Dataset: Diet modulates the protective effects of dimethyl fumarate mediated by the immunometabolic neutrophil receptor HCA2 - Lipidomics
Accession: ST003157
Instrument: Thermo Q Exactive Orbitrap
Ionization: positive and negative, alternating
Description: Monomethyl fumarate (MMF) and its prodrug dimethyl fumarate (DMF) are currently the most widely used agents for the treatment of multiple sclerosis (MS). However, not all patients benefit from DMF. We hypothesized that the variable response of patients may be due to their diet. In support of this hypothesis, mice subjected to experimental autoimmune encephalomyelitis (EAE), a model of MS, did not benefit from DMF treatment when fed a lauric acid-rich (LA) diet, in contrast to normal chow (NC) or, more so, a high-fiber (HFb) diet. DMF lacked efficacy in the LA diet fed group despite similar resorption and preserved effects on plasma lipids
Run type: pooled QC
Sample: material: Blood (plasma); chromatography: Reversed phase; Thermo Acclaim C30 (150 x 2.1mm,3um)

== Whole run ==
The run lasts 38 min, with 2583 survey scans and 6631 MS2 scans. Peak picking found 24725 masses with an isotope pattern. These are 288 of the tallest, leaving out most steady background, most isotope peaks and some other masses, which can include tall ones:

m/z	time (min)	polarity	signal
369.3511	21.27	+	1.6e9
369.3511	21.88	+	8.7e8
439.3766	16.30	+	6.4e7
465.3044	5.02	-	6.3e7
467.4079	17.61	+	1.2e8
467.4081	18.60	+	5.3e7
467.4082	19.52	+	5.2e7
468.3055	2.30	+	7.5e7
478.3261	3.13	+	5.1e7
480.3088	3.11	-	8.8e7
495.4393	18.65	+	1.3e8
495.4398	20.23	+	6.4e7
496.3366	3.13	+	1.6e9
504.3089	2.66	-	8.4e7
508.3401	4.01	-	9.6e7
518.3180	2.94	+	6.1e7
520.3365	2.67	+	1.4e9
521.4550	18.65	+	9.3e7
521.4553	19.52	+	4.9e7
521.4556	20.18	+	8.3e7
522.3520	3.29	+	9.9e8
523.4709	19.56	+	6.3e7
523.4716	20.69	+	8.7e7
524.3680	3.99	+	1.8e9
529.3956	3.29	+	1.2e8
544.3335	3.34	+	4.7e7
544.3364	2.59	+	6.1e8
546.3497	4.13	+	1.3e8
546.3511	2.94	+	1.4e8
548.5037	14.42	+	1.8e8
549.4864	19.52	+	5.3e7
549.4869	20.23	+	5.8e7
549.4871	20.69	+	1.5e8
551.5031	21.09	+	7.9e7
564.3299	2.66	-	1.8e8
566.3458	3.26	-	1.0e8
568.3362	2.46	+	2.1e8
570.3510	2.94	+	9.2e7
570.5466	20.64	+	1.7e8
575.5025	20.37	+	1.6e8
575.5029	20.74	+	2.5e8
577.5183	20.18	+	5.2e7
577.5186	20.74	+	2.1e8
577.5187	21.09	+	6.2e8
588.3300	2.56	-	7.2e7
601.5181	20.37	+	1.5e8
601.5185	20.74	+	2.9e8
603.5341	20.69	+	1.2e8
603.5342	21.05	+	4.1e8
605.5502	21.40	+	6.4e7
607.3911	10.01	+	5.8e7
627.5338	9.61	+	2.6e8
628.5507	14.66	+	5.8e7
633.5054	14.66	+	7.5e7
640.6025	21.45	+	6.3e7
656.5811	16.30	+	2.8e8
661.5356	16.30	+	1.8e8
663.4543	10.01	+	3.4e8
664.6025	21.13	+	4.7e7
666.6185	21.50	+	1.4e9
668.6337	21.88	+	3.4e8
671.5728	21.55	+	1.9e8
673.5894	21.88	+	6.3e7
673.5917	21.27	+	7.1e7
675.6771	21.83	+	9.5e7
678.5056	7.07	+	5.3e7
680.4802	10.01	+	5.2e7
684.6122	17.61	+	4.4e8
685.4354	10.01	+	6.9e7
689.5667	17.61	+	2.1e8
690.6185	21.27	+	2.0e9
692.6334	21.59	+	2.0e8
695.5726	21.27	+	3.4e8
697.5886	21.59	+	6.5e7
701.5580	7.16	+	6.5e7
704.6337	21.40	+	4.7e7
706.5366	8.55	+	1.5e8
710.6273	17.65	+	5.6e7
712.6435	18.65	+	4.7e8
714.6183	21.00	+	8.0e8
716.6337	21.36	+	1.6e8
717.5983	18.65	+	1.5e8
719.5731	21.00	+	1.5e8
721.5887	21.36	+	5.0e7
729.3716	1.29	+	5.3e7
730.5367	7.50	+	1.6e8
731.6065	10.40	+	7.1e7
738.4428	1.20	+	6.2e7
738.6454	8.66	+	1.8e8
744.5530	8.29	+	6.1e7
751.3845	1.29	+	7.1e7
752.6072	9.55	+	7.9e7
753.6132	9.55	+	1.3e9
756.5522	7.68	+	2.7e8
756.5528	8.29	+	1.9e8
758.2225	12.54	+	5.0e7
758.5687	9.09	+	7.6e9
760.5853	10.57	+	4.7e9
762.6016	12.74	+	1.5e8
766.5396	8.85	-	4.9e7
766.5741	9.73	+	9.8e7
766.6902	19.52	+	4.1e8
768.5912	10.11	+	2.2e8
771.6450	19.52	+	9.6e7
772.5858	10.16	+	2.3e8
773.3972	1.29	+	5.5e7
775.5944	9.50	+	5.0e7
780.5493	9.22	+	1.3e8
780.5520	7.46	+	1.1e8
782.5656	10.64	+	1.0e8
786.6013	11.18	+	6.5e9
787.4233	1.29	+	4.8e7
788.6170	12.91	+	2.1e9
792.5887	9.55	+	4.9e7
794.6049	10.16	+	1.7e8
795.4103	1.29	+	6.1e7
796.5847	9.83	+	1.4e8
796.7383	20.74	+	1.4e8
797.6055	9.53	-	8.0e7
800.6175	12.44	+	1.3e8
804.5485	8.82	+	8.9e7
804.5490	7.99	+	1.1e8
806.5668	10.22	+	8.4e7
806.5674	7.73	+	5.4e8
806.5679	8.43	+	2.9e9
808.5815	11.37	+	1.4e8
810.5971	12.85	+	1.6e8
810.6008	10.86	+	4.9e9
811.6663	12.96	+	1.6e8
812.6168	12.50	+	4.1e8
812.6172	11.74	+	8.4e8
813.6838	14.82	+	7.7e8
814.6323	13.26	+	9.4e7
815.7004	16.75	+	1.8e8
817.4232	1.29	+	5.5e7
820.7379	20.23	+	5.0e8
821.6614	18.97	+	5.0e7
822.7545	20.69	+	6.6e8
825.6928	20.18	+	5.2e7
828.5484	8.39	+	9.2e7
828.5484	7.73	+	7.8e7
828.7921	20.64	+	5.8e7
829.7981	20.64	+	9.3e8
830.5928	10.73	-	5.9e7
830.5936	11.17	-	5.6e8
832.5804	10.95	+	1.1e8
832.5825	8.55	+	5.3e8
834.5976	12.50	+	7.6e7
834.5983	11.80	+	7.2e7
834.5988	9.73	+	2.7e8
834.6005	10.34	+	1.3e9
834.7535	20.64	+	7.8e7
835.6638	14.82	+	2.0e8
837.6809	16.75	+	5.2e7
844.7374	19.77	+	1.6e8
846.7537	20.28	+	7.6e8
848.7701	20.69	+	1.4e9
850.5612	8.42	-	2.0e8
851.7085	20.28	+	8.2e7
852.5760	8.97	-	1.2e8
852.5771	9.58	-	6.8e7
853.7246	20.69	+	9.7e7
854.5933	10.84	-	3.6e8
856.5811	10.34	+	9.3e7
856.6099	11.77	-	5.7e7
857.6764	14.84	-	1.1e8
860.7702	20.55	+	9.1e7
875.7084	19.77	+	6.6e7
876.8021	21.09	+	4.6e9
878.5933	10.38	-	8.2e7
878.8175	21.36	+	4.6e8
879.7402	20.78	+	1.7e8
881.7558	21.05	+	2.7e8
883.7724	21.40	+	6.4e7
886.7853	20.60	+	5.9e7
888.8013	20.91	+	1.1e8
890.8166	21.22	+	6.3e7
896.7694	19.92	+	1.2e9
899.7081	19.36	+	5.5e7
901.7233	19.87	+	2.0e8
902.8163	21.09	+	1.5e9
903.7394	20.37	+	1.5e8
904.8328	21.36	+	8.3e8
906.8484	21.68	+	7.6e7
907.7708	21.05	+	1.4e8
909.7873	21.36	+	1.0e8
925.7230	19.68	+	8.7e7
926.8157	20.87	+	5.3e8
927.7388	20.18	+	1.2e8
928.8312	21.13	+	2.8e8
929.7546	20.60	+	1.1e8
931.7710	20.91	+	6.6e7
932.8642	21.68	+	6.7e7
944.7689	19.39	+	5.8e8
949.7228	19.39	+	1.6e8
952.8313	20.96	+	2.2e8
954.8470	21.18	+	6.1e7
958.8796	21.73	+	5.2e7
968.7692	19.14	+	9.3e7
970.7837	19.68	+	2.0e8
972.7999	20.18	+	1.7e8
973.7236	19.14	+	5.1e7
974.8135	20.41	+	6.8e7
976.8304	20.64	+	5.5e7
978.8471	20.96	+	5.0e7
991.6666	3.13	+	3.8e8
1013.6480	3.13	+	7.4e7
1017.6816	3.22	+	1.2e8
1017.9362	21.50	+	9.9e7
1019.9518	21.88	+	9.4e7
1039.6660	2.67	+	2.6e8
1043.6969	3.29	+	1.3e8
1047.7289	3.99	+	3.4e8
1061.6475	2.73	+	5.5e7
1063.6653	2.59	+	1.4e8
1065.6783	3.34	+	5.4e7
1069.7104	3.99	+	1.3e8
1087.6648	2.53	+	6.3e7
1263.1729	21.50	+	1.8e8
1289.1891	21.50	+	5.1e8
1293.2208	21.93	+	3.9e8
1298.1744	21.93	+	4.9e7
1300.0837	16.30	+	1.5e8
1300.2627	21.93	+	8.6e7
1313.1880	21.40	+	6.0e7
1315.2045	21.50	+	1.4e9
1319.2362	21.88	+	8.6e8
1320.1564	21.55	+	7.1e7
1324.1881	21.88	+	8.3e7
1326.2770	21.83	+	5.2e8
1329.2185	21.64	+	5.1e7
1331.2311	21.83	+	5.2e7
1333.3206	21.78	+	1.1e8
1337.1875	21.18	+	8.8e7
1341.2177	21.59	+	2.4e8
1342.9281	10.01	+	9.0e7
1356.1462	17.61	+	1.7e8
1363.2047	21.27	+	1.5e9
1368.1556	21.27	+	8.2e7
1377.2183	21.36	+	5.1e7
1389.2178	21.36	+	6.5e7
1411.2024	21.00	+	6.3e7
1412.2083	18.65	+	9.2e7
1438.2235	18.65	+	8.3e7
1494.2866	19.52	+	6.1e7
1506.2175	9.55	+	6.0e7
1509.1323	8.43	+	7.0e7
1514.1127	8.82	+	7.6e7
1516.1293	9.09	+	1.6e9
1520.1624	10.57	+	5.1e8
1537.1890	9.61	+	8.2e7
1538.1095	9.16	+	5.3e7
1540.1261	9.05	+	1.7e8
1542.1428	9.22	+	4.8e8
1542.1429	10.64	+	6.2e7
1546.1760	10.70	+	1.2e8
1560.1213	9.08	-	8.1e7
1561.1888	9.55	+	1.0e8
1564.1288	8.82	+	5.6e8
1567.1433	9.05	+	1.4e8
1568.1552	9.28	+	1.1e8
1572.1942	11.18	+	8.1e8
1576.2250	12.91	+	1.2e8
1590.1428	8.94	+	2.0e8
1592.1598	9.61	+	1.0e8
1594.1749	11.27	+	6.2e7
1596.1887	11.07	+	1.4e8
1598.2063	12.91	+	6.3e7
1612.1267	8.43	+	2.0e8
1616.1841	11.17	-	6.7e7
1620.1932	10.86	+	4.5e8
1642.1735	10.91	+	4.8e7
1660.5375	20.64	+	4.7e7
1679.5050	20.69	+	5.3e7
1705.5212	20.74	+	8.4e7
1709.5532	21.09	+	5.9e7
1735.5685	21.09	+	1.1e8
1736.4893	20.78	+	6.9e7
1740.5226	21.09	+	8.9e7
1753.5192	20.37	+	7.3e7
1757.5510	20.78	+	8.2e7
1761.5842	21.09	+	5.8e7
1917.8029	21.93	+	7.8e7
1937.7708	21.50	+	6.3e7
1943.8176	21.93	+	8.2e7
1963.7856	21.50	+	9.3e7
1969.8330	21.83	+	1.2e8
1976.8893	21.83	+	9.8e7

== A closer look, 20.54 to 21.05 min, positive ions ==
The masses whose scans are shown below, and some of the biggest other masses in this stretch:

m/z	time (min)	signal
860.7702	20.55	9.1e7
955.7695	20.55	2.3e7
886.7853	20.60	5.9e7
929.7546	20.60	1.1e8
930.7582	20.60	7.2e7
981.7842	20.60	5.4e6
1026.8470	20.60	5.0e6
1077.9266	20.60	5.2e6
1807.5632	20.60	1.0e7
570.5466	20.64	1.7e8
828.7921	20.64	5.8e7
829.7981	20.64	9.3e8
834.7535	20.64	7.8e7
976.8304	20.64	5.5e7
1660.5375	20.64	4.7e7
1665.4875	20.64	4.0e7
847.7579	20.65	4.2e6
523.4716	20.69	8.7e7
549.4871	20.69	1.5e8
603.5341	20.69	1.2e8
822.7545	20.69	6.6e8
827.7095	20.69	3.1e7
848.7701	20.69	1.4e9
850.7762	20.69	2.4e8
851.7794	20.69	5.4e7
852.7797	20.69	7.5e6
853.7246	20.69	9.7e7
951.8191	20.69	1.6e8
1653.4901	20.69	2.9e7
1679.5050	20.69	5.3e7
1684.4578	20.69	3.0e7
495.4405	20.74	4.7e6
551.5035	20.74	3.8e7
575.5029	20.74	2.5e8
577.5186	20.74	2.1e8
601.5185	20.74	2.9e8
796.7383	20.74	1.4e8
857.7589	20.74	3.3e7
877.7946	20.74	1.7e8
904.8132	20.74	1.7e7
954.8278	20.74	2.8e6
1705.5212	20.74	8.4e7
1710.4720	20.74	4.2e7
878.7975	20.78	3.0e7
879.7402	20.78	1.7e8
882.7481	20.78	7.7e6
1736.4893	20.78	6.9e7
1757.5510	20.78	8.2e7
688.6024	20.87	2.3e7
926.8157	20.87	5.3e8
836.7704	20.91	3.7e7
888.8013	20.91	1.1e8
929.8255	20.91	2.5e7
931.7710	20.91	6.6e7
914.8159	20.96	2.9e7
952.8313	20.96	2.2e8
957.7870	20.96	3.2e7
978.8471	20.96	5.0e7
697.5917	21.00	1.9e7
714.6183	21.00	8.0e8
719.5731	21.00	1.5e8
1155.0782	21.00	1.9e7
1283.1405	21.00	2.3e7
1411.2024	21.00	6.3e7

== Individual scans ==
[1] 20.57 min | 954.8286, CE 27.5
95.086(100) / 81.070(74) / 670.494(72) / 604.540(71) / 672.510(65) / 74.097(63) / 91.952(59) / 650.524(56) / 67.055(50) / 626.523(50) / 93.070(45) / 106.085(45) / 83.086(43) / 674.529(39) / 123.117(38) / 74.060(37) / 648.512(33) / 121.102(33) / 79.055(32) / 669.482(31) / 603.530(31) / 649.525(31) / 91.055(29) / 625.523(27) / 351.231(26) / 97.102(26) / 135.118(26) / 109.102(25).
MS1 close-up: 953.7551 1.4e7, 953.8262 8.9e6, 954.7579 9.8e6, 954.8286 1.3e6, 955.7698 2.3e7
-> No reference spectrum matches. No confident formula. Fragments with one fitting formula: 135.118 C10H15+, 123.117 C9H15+, 121.102 C9H13+, 109.102 C8H13+, 97.102 C7H13+, 95.086 C7H11+, 93.070 C7H9+, 91.055 C7H7+, 83.086 C6H11+, 81.070 C6H9+, 79.055 C6H7+, 74.097 C4H12N+, 74.060 C3H8NO+, 67.055 C5H7+. The spectrum may be mixed.

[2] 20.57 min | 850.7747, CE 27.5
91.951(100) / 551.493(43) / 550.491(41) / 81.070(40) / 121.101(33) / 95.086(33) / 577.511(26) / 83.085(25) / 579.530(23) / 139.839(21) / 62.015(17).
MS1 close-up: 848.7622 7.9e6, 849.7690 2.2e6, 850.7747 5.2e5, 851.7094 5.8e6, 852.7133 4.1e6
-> Tentative composition C53H102NO6+. Likely class: Glycerolipids. What was isolated is the M+2 isotope of that ion.

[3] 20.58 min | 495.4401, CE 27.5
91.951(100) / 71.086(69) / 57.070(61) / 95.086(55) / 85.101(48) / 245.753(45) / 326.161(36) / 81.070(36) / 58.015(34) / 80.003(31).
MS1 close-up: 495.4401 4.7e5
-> Tentative composition C31H59O4+.
Peaks: 95.086: C7H11+ | 85.101: C6H13+ | 81.070: C6H9+ | 71.086: C5H11+ | 57.070: C4H9+

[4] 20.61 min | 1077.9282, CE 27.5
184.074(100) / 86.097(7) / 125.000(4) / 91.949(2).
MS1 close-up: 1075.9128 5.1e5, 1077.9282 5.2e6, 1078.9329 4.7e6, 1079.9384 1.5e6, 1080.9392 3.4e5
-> Tentative composition C65H126N2O7P+.
Peaks: 184.074: C5H15NO4P+ | 86.097: C5H12N+

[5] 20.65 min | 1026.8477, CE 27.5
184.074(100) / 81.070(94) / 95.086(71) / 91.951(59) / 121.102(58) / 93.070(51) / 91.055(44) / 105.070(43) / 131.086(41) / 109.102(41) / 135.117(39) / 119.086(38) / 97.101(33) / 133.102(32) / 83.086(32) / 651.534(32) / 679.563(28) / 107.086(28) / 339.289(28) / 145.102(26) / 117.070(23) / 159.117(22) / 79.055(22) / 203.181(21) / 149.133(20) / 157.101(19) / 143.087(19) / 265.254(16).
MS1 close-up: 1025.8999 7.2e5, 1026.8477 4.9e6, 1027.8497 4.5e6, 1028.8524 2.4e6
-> Level 4: C67H108O6 | [M+NH4]+.
Peaks: 679.563: C45H75O4+ | 651.534: C43H71O4+ | 339.289: C21H39O3+ | 265.254: C18H33O+ | 203.181: C15H23+ | 159.117: C12H15+ | 157.101: C12H13+ | 149.133: C11H17+ | 145.102: C11H13+ | 143.087: C11H11+ | 135.117: C10H15+ | 133.102: C10H13+ | 131.086: C10H11+ | 121.102: C9H13+ | 119.086: C9H11+ | 117.070: C9H9+ | 109.102: C8H13+ | 107.086: C8H11+ | 105.070: C8H9+ | 97.101: C7H13+ | 95.086: C7H11+ | 93.070: C7H9+ | 91.055: C7H7+ | 83.086: C6H11+ | 81.070: C6H9+ | 79.055: C6H7+

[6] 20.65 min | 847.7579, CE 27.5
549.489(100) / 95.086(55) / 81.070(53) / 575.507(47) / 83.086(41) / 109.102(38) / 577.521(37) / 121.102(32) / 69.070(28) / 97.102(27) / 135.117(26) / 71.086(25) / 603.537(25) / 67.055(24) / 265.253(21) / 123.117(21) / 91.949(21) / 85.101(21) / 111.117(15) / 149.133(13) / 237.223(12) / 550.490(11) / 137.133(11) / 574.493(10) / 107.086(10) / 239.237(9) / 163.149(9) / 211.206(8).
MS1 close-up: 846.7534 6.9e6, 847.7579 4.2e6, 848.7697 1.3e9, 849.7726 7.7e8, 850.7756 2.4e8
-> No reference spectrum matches. No confident formula. Fragments with one fitting formula: 163.149 C12H19+, 149.133 C11H17+, 137.133 C10H17+, 135.117 C10H15+, 123.117 C9H15+, 121.102 C9H13+, 111.117 C8H15+, 109.102 C8H13+, 107.086 C8H11+, 97.102 C7H13+, 95.086 C7H11+, 85.101 C6H13+, 83.086 C6H11+, 81.070 C6H9+, 71.086 C5H11+, 69.070 C5H9+, 67.055 C5H7+.

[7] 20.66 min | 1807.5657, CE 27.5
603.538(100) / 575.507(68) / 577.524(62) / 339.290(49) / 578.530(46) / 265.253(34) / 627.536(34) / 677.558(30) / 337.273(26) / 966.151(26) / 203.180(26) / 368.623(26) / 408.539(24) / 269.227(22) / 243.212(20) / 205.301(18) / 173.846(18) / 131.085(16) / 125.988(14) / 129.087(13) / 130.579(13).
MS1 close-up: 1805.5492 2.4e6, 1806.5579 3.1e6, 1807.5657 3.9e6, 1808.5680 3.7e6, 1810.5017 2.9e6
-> Ion formula C116H208NO12+; adduct and structure open. Another ion of the same compound would help confirm this. Much of the strong signal is not assigned to this ion.

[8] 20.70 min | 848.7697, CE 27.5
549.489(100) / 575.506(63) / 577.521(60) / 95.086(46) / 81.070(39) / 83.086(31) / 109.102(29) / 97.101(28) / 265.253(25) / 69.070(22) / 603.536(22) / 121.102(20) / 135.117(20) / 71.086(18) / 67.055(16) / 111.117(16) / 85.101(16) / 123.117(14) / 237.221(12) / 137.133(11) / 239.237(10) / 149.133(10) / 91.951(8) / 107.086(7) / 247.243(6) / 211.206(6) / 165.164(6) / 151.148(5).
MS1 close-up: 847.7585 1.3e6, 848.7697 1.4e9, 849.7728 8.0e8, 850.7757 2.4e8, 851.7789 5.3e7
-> [M+NH4]+ of TG 50:2, C53H98O6 (rule-based lipid annotation). Sum composition; the individual chains are not resolved.
Peaks: 603.536: C39H71O4+ | 577.521: C37H69O4+ | 575.506: C37H67O4+ | 549.489: C35H65O4+ | 265.253: C18H33O+ | 247.243: C18H31+ | 239.237: C16H31O+ | 237.221: C16H29O+ | 211.206: C14H27O+ | 165.164: C12H21+ | 151.148: C11H19+ | 149.133: C11H17+ | 137.133: C10H17+ | 135.117: C10H15+ | 123.117: C9H15+ | 121.102: C9H13+ | 111.117: C8H15+ | 109.102: C8H13+ | 107.086: C8H11+ | 97.101: C7H13+ | 95.086: C7H11+ | 85.101: C6H13+ | 83.086: C6H11+ | 81.070: C6H9+ | 71.086: C5H11+ | 69.070: C5H9+ | 67.055: C5H7+

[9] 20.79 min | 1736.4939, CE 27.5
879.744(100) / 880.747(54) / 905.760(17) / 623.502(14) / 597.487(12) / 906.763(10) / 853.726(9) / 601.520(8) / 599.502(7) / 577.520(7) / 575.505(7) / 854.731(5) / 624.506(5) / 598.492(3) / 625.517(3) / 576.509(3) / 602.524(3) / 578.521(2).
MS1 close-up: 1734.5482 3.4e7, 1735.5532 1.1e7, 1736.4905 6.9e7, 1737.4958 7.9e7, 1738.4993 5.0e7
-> Ion formula C110H200NaO12+; adduct and structure open. Another ion of the same compound would help confirm this. Much of the strong signal is not assigned to this ion.

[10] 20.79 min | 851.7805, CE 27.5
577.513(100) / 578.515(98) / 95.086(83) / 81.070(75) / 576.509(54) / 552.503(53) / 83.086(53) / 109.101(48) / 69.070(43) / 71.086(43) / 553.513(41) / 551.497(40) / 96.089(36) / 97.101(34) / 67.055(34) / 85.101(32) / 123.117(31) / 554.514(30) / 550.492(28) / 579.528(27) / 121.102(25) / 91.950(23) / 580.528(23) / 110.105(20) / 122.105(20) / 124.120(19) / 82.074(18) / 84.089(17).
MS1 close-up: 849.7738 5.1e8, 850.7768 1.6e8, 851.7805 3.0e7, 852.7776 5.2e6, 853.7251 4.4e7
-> Tentative composition C52H103N2O6+. Another ion of the same compound would help confirm this.
Peaks: 580.528: C36H70NO4+ | 578.515: C36H68NO4+ | 577.513: C32H69N2O6+ | 554.514: C34H68NO4+ | 552.503: C34H66NO4+ | 123.117: C9H15+ | 121.102: C9H13+ | 109.101: C8H13+ | 97.101: C7H13+ | 95.086: C7H11+ | 85.101: C6H13+ | 83.086: C6H11+ | 81.070: C6H9+ | 71.086: C5H11+ | 69.070: C5H9+ | 67.055: C5H7+

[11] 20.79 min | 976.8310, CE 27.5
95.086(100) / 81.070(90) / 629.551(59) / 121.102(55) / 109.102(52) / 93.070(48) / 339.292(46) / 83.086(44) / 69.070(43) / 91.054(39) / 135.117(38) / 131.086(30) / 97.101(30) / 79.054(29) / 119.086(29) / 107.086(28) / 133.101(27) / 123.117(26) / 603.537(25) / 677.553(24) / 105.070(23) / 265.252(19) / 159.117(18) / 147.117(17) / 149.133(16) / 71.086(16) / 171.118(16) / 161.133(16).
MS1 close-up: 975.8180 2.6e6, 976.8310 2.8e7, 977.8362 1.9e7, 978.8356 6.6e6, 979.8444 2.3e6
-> Level 3: TG 60:8 | C63H106O6 | [M+NH4]+.
Peaks: 677.553: C45H73O4+ | 629.551: C41H73O4+ | 603.537: C39H71O4+ | 339.292: C21H39O3+ | 265.252: C18H33O+ | 171.118: C13H15+ | 161.133: C12H17+ | 159.117: C12H15+ | 149.133: C11H17+ | 147.117: C11H15+ | 135.117: C10H15+ | 133.101: C10H13+ | 131.086: C10H11+ | 123.117: C9H15+ | 121.102: C9H13+ | 119.086: C9H11+ | 109.102: C8H13+ | 107.086: C8H11+ | 105.070: C8H9+ | 97.101: C7H13+ | 95.086: C7H11+ | 93.070: C7H9+ | 91.054: C7H7+ | 83.086: C6H11+ | 81.070: C6H9+ | 79.054: C6H7+ | 71.086: C5H11+ | 69.070: C5H9+

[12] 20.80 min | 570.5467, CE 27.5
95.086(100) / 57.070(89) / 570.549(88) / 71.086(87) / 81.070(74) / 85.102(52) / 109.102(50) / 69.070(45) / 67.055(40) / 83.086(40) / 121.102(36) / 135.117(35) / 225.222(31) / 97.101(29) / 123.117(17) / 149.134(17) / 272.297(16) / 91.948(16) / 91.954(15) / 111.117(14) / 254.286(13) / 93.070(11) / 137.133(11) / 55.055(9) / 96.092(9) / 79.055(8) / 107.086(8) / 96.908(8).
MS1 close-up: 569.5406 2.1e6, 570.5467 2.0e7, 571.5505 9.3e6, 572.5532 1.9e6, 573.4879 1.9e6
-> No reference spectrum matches. Formula candidates: C35H72NO4+, score 0.80. Under C35H72NO4+: fragments: 272.297 C17H38NO+, 254.286 C17H36N+, 225.222 C15H29O+, 149.134 C11H17+, 137.133 C10H17+, 135.117 C10H15+, 123.117 C9H15+, 121.102 C9H13+, 111.117 C8H15+, 109.102 C8H13+, 107.086 C8H11+, 97.101 C7H13+, 95.086 C7H11+, 93.070 C7H9+, 85.102 C6H13+, 83.086 C6H11+, 81.070 C6H9+, 79.055 C6H7+, 71.086 C5H11+, 69.070 C5H9+, 67.055 C5H7+, 57.070 C4H9+, 55.055 C4H7+.

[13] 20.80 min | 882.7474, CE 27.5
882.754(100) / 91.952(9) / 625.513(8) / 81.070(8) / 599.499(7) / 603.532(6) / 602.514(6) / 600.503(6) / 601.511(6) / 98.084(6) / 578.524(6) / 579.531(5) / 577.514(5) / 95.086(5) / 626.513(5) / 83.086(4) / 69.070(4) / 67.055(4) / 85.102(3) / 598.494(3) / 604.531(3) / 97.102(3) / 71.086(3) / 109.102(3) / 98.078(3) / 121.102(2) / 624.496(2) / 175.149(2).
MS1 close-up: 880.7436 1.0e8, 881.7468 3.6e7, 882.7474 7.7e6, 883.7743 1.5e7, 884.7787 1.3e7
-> Tentative composition C54H101NNaO6+. Another ion of the same compound would help confirm this.
Peaks: 882.754: precursor | 626.513: C38H69NNaO4+ | 624.496: C38H67NNaO4+ | 603.532: C37H72NaO4+ | 601.511: C38H67NO4+• | 600.503: C38H66NO4+ | 599.499: C37H68NaO4+ | 598.494: C37H67NaO4+• | 579.531: C35H72NaO4+ | 577.514: C35H70NaO4+ | 175.149: C13H19+ | 121.102: C9H13+ | 109.102: C8H13+ | 97.102: C7H13+ | 95.086: C7H11+ | 85.102: C6H13+ | 83.086: C6H11+ | 81.070: C6H9+ | 71.086: C5H11+ | 69.070: C5H9+ | 67.055: C5H7+

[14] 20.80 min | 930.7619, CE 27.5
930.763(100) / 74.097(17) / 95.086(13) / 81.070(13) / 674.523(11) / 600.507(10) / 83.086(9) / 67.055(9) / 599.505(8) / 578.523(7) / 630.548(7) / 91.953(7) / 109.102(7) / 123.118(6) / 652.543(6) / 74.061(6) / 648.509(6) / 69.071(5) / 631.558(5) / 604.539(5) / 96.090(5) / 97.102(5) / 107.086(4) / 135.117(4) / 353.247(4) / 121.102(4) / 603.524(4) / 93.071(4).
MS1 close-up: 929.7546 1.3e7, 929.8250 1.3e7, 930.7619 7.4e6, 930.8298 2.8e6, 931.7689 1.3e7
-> Ion formula C59H102NaO6+; adduct and structure open. What was isolated is the M+1 isotope of that ion.

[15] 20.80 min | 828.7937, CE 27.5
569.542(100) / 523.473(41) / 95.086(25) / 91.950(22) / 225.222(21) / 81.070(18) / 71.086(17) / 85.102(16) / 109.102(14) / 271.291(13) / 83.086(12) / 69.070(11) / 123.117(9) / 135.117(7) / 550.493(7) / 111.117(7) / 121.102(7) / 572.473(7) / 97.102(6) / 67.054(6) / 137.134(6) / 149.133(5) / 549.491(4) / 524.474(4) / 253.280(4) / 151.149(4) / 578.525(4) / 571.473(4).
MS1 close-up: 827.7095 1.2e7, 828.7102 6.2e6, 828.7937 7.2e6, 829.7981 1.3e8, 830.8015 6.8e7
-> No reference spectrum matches. No confident formula. Fragments with one fitting formula: 137.134 C10H17+, 135.117 C10H15+, 123.117 C9H15+, 121.102 C9H13+, 111.117 C8H15+, 109.102 C8H13+, 97.102 C7H13+, 95.086 C7H11+, 85.102 C6H13+, 83.086 C6H11+, 81.070 C6H9+, 71.086 C5H11+, 69.070 C5H9+, 67.054 C5H7+.

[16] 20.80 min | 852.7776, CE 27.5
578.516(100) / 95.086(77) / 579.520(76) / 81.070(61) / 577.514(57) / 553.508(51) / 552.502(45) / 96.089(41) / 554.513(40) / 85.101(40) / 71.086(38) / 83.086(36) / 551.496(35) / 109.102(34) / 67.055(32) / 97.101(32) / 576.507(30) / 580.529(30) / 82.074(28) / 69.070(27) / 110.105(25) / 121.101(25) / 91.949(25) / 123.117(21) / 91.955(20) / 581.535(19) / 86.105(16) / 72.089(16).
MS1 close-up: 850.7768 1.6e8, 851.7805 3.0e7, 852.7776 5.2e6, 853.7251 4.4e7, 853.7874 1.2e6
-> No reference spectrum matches. No confident formula. Fragments with one fitting formula: 123.117 C9H15+, 121.101 C9H13+, 109.102 C8H13+, 97.101 C7H13+, 95.086 C7H11+, 85.101 C6H13+, 83.086 C6H11+, 81.070 C6H9+, 71.086 C5H11+, 69.070 C5H9+, 67.055 C5H7+.

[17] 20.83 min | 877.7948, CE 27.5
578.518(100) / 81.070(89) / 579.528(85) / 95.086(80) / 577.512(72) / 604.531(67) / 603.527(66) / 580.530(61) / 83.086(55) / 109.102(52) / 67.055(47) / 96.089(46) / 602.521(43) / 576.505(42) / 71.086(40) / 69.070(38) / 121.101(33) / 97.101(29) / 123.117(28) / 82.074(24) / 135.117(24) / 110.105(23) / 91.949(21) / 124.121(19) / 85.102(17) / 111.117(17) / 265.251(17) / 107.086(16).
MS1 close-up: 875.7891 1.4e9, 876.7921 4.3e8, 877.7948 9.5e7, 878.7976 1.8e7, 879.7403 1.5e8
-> Tentative composition C54H105N2O6+. Another ion of the same compound would help confirm this.
Peaks: 604.531: C38H70NO4+ | 603.527: C38H69NO4+• | 580.530: C36H70NO4+ | 578.518: C36H68NO4+ | 577.512: C32H69N2O6+ | 135.117: C10H15+ | 123.117: C9H15+ | 121.101: C9H13+ | 111.117: C8H15+ | 109.102: C8H13+ | 107.086: C8H11+ | 97.101: C7H13+ | 95.086: C7H11+ | 85.102: C6H13+ | 83.086: C6H11+ | 81.070: C6H9+ | 71.086: C5H11+ | 69.070: C5H9+ | 67.055: C5H7+

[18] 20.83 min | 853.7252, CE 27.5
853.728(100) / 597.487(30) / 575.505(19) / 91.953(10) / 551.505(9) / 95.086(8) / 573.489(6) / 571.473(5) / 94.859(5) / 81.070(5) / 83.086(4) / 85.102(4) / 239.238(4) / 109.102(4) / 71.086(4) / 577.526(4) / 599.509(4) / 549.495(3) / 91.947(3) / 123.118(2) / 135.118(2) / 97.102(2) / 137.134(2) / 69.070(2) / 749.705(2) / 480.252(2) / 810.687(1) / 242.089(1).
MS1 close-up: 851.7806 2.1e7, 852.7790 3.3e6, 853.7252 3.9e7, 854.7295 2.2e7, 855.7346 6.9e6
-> Elutes with scan 8, and together they fit one molecule, C53H98O6, as [M+NH4]+ there and [M+Na]+ here. So this ion is probably C53H98NaO6+.
Peaks: 853.728: precursor | 599.509: C39H67O4+ | 597.487: C37H66NaO4+ | 239.238: C16H31O+ | 137.134: C10H17+ | 135.118: C10H15+ | 123.118: C9H15+ | 109.102: C8H13+ | 97.102: C7H13+ | 95.086: C7H11+ | 85.102: C6H13+ | 83.086: C6H11+ | 81.070: C6H9+ | 71.086: C5H11+ | 69.070: C5H9+

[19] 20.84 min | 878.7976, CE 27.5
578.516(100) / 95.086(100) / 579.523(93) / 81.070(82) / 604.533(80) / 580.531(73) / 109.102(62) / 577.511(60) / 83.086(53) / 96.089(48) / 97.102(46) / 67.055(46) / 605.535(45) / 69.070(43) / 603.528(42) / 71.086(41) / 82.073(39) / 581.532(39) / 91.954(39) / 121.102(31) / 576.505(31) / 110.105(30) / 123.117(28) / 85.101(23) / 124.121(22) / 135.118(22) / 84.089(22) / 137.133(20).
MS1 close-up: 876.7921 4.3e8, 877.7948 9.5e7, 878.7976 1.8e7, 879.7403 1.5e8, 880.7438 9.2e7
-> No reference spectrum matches. No confident formula. Fragments with one fitting formula: 137.133 C10H17+, 135.118 C10H15+, 123.117 C9H15+, 121.102 C9H13+, 109.102 C8H13+, 97.102 C7H13+, 95.086 C7H11+, 85.101 C6H13+, 83.086 C6H11+, 81.070 C6H9+, 71.086 C5H11+, 69.070 C5H9+, 67.055 C5H7+.

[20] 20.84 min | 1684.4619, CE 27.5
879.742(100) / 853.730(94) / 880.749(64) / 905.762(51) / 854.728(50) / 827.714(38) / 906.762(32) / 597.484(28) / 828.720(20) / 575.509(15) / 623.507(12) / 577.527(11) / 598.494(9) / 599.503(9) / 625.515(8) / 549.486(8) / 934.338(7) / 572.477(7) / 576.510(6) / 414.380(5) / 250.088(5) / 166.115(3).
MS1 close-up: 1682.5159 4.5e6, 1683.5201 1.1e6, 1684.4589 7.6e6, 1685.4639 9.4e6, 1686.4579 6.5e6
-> Appears at about the same time as scan 8, and the two masses fit one molecule, C53H98O6, as [M+NH4]+ there and [2M+Na]+ here. So this ion is probably C106H196NaO12+.

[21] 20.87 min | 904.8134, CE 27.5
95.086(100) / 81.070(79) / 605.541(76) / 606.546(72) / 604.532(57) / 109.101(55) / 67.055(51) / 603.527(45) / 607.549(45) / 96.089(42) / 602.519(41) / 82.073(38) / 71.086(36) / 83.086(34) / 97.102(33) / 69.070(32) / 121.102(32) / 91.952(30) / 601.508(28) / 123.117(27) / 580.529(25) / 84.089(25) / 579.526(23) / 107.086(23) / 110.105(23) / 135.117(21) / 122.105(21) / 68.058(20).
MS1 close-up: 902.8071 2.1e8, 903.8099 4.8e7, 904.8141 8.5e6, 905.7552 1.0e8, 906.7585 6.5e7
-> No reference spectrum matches. No confident formula. Fragments with one fitting formula: 135.117 C10H15+, 123.117 C9H15+, 121.102 C9H13+, 109.101 C8H13+, 107.086 C8H11+, 97.102 C7H13+, 95.086 C7H11+, 83.086 C6H11+, 81.070 C6H9+, 71.086 C5H11+, 69.070 C5H9+, 67.055 C5H7+.

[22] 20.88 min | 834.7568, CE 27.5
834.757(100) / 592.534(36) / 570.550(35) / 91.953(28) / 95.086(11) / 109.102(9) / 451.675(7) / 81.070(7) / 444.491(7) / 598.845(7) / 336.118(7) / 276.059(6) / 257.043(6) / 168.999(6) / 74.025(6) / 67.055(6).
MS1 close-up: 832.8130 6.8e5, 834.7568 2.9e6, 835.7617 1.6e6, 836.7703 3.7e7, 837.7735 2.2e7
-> Tentative composition C52H100NO6+. This scan alone may not settle the call.
Peaks: 834.757: precursor | 592.534: C37H70NO4+ | 570.550: C35H72NO4+ | 109.102: C8H13+ | 95.086: C7H11+ | 81.070: C6H9+ | 67.055: C5H7+

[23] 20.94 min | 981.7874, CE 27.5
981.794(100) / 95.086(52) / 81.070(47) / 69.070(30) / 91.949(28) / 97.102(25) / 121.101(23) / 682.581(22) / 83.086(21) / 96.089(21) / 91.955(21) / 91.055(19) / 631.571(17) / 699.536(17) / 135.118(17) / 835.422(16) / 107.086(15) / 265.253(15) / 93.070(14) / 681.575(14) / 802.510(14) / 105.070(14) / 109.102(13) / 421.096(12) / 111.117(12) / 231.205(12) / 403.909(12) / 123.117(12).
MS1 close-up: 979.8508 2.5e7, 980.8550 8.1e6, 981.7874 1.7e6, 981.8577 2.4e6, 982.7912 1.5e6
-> Comes out with scan 11, and together they fit one molecule, C63H106O6, as [M+NH4]+ there and [M+Na]+ here. So this ion is probably C63H106NaO6+.
Peaks: 981.794: precursor | 631.571: C41H75O4+ | 135.118: C10H15+ | 123.117: C9H15+ | 121.101: C9H13+ | 111.117: C8H15+ | 109.102: C8H13+ | 107.086: C8H11+ | 105.070: C8H9+ | 97.102: C7H13+ | 95.086: C7H11+ | 93.070: C7H9+ | 91.055: C7H7+ | 83.086: C6H11+ | 81.070: C6H9+ | 69.070: C5H9+

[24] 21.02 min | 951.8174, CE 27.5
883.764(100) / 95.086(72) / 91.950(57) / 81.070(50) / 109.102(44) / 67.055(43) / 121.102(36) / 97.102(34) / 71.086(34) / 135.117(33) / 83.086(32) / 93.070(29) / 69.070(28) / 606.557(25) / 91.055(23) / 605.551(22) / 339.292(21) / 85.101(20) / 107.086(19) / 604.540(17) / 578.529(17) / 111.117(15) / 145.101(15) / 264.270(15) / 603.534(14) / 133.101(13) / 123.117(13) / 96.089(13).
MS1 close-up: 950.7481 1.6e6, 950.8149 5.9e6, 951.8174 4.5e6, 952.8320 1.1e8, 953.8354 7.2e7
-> Tentative composition C61H108NO6+. What was isolated is the M+1 isotope of that ion.

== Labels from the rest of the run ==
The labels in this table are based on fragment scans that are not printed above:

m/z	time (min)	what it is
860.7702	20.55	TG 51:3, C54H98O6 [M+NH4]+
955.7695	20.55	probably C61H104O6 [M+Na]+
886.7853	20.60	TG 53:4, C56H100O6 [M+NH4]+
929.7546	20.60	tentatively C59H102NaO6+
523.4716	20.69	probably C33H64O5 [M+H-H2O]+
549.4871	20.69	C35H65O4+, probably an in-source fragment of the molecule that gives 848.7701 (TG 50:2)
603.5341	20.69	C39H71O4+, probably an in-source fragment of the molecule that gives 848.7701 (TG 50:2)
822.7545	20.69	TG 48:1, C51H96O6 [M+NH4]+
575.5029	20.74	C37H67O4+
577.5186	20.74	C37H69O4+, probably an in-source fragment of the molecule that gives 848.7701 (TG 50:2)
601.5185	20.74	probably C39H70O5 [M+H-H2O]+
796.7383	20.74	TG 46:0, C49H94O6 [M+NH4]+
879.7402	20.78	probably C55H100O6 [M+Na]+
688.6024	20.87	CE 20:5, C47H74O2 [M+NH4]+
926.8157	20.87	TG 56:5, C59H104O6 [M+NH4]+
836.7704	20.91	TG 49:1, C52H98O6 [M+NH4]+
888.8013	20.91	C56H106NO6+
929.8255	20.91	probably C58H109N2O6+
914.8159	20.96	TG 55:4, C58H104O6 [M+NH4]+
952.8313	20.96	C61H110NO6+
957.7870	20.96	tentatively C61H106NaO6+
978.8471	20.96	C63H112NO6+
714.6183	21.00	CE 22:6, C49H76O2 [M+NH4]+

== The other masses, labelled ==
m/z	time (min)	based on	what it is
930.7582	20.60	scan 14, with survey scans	probably an isotope peak of 929.7546
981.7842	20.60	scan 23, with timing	probably [M+Na]+ of the molecule that gives 976.8304 (TG 60:8)
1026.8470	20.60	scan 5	probably C67H108O6 [M+NH4]+
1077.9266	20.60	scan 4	tentatively C65H126N2O7P+
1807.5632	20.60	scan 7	probably C116H208NO12+ (the spectrum may be mixed)
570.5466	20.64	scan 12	no label
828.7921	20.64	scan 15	no label
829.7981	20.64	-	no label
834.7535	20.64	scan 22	tentatively C52H100NO6+
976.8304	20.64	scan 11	TG 60:8, C63H106O6 [M+NH4]+
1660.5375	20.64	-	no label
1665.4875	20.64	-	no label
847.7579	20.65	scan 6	no label
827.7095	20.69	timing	probably [M+Na]+ of the molecule that gives 822.7545 (TG 48:1)
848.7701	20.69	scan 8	TG 50:2, C53H98O6 [M+NH4]+
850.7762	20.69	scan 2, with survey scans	probably an isotope peak of 848.7701
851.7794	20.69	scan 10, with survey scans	probably an isotope peak of 848.7701, and not the ion that its scan alone suggests
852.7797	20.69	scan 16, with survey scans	probably an isotope peak of 848.7701
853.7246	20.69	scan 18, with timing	probably [M+Na]+ of the molecule that gives 848.7701 (TG 50:2)
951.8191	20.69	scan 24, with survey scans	probably an isotope peak of 950.8150
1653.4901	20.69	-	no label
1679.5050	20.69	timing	probably [2M+NH4]+ of the molecule that gives 848.7701 (TG 50:2)
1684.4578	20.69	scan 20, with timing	probably [2M+Na]+ of the molecule that gives 848.7701 (TG 50:2)
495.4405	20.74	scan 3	tentatively C31H59O4+
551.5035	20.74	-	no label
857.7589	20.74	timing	probably [M+H]+ of the molecule that gives 879.7402 (C55H100O6)
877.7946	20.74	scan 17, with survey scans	probably an isotope peak of 874.7861, and not the ion that its scan alone suggests
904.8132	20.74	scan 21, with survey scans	probably an isotope peak of 900.8007
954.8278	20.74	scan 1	no label
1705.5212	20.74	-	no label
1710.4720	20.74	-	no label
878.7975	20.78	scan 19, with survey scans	probably an isotope peak of 874.7861
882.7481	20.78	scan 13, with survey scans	probably an isotope peak of 879.7402, and not the ion that its scan alone suggests
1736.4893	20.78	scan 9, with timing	probably [2M+Na]+ of the molecule that gives 879.7402 (C55H100O6)
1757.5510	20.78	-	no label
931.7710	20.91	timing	probably [M+Na]+ of the molecule that gives 926.8157 (TG 56:5)
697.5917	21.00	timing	probably [M+H]+ of the molecule that gives 714.6183 (CE 22:6)
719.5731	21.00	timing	probably [M+Na]+ of the molecule that gives 714.6183 (CE 22:6)
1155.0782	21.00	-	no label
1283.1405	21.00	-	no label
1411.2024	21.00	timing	probably [2M+NH4]+ of the molecule that gives 714.6183 (CE 22:6)

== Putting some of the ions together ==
- At 20.64 min, 2 masses probably come from one molecule, TG 60:8 (C63H106O6): 976.8304 [M+NH4]+ and 981.7842 [M+Na]+.
- At 20.69 min, 7 masses probably come from one molecule, TG 50:2 (C53H98O6): 848.7701 [M+NH4]+, 853.7246 [M+Na]+, 1684.4578 [2M+Na]+, 1679.5050 [2M+NH4]+, 549.4871 fragment, 577.5186 fragment and 603.5341 fragment.
- At 20.69 min, 2 masses probably come from one molecule, TG 48:1 (C51H96O6): 822.7545 [M+NH4]+ and 827.7095 [M+Na]+.
- At 20.78 min, 3 masses probably come from one molecule, C55H100O6: 879.7402 [M+Na]+, 857.7589 [M+H]+ and 1736.4893 [2M+Na]+.
- At 20.87 min, 2 masses probably come from one molecule, TG 56:5 (C59H104O6): 926.8157 [M+NH4]+ and 931.7710 [M+Na]+.
- At 21.00 min, 4 masses probably come from one molecule, CE 22:6 (C49H76O2): 714.6183 [M+NH4]+, 697.5917 [M+H]+, 719.5731 [M+Na]+ and 1411.2024 [2M+NH4]+.